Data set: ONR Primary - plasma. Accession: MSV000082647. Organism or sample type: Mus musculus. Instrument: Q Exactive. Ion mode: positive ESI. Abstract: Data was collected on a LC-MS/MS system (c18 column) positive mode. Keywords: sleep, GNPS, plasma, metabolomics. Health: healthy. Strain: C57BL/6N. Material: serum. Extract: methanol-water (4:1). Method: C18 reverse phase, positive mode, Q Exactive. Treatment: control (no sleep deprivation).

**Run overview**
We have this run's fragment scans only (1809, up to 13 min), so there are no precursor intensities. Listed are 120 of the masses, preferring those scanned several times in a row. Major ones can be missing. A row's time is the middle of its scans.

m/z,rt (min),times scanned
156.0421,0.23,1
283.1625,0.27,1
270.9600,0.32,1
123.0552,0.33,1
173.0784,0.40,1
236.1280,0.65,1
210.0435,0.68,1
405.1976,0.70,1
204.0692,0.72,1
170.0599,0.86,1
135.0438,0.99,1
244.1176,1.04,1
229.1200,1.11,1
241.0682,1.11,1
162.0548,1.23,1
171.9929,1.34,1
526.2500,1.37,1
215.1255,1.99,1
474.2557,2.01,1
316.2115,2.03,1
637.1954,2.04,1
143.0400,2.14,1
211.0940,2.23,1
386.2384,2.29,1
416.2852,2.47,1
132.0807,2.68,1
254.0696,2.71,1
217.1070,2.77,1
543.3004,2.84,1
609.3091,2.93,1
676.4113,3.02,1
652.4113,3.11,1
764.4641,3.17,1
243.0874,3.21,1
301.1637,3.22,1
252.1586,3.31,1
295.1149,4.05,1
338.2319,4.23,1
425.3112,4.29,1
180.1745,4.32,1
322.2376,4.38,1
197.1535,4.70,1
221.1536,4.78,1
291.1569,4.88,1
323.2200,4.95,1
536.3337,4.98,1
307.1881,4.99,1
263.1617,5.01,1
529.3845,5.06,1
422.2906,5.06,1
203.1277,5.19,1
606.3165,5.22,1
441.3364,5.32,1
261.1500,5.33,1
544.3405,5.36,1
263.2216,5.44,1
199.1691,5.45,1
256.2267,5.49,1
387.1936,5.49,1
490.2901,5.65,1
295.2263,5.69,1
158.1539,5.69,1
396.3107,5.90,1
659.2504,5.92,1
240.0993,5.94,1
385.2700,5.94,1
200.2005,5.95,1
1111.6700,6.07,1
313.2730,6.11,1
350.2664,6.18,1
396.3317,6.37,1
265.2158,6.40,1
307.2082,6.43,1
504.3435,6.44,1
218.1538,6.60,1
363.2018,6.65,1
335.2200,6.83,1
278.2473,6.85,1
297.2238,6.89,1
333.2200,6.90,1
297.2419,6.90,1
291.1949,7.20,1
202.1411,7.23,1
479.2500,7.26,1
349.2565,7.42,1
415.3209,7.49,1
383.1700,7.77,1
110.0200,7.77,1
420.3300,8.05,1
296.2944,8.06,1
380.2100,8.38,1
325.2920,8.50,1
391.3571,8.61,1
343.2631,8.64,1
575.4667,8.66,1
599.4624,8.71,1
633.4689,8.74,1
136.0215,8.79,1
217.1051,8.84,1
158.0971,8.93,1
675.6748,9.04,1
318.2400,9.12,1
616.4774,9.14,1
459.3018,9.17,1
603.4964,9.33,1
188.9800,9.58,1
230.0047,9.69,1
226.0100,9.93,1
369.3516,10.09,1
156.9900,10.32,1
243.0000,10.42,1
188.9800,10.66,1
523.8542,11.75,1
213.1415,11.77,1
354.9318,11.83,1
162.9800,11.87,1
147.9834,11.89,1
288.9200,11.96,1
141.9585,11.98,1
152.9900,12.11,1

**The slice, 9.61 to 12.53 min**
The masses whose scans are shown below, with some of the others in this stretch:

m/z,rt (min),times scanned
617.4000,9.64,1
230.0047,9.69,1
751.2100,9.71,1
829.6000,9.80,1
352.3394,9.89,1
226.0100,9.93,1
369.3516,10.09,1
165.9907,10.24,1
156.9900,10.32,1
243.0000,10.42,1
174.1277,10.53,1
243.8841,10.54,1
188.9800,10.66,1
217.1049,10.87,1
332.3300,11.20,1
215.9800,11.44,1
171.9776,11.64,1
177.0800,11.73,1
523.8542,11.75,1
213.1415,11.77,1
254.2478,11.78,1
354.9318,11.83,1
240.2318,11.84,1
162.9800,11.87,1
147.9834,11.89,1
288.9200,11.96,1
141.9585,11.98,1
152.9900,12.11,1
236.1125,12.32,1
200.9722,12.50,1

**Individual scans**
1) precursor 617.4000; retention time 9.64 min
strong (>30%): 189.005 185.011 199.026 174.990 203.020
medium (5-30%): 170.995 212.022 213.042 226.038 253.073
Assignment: Not annotated.

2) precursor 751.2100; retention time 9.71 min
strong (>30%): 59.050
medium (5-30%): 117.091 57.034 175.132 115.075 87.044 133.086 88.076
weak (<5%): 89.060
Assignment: Small ions: 133.086 C6H13O3+, 117.091 C6H13O2+, 115.075 C6H11O2+, 88.076 C4H10NO+, 87.044 C4H7O2+, 59.050 C3H7O+, 57.034 C3H5O+.

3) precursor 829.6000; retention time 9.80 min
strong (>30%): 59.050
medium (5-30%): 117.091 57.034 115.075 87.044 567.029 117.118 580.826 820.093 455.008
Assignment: Small ions: 117.091 C6H13O2+, 87.044 C4H7O2+, 59.050 C3H7O+, 57.034 C3H5O+.

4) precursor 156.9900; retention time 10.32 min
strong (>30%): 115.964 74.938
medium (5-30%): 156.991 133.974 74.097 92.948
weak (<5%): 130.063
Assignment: Likely inorganic or metal-containing ion. Estimated probability 0.80.

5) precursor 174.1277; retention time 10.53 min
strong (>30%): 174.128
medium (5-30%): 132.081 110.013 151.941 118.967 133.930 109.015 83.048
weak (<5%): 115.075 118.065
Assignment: [M+H]+ of C12H15N; best candidate, uncertain: 2,2,4-Trimethyl-1,2-dihydroquinoline, CC1=CC(C)(C)Nc2ccccc21.

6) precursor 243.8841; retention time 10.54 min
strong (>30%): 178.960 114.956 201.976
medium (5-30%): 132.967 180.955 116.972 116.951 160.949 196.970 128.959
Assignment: Likely inorganic or metal-containing ion. Estimated probability 0.80.

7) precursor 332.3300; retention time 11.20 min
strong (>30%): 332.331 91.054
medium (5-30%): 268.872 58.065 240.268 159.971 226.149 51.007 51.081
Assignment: [M]+ of C23H42N; probably Benzyl-dimethyl-tetradecylammonium, CCCCCCCCCCCCCC[N+](C)(C)Cc1ccccc1 or a near isomer. Estimated probability 0.84.
Fragment ions: 58.065 = C3H8N+; 91.054 = C7H7+; 240.268 = C16H34N+ (C7H8 lost); 332.331 = precursor

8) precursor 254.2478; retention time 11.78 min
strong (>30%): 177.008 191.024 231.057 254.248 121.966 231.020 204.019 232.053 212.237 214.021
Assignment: The ion is C16H32NO+. This scan alone may not settle the call. Much of the strong signal is not assigned to this ion.

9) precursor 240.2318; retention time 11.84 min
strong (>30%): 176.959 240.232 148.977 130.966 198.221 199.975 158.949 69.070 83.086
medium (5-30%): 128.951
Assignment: Ion formula probably C15H30NO+. Much of the strong signal is not assigned to this ion.

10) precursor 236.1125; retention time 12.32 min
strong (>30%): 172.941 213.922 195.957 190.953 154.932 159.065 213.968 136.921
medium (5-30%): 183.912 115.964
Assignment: Likely inorganic or metal-containing ion. Estimated probability 0.80.

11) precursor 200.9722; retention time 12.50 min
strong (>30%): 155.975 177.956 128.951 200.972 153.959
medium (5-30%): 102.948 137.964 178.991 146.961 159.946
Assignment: Likely inorganic or metal-containing ion. Estimated probability 0.80.

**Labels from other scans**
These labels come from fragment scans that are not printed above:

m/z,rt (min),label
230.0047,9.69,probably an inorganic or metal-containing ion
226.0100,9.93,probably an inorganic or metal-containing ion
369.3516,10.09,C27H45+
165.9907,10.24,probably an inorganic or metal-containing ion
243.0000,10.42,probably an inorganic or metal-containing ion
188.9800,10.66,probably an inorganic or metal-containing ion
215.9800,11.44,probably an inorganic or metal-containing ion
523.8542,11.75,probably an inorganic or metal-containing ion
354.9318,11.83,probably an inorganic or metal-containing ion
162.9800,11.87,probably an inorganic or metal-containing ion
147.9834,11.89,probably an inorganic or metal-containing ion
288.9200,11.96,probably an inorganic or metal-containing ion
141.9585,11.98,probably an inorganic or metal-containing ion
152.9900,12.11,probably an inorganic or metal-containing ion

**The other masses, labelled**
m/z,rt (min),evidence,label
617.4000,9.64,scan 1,not assigned
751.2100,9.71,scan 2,not assigned
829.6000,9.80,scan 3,not assigned
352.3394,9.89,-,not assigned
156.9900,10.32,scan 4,probably an inorganic or metal-containing ion
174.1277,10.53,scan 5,"tentatively 2,2,4-Trimethyl-1,2-dihydroquinoline, C12H15N [M+H]+, usually a lab contaminant"
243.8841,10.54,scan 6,probably an inorganic or metal-containing ion
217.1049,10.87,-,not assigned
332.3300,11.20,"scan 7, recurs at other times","likely Benzyl-dimethyl-tetradecylammonium or an isomer, C23H42N [M]+, usually a lab contaminant (perhaps background, or a peak's tail)"
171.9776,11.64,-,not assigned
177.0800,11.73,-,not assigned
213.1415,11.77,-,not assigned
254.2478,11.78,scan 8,probably C16H32NO+ (the spectrum may be mixed)
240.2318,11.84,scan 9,tentatively C15H30NO+ (the spectrum may be mixed)
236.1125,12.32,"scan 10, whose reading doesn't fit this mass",not assigned
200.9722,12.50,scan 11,probably an inorganic or metal-containing ion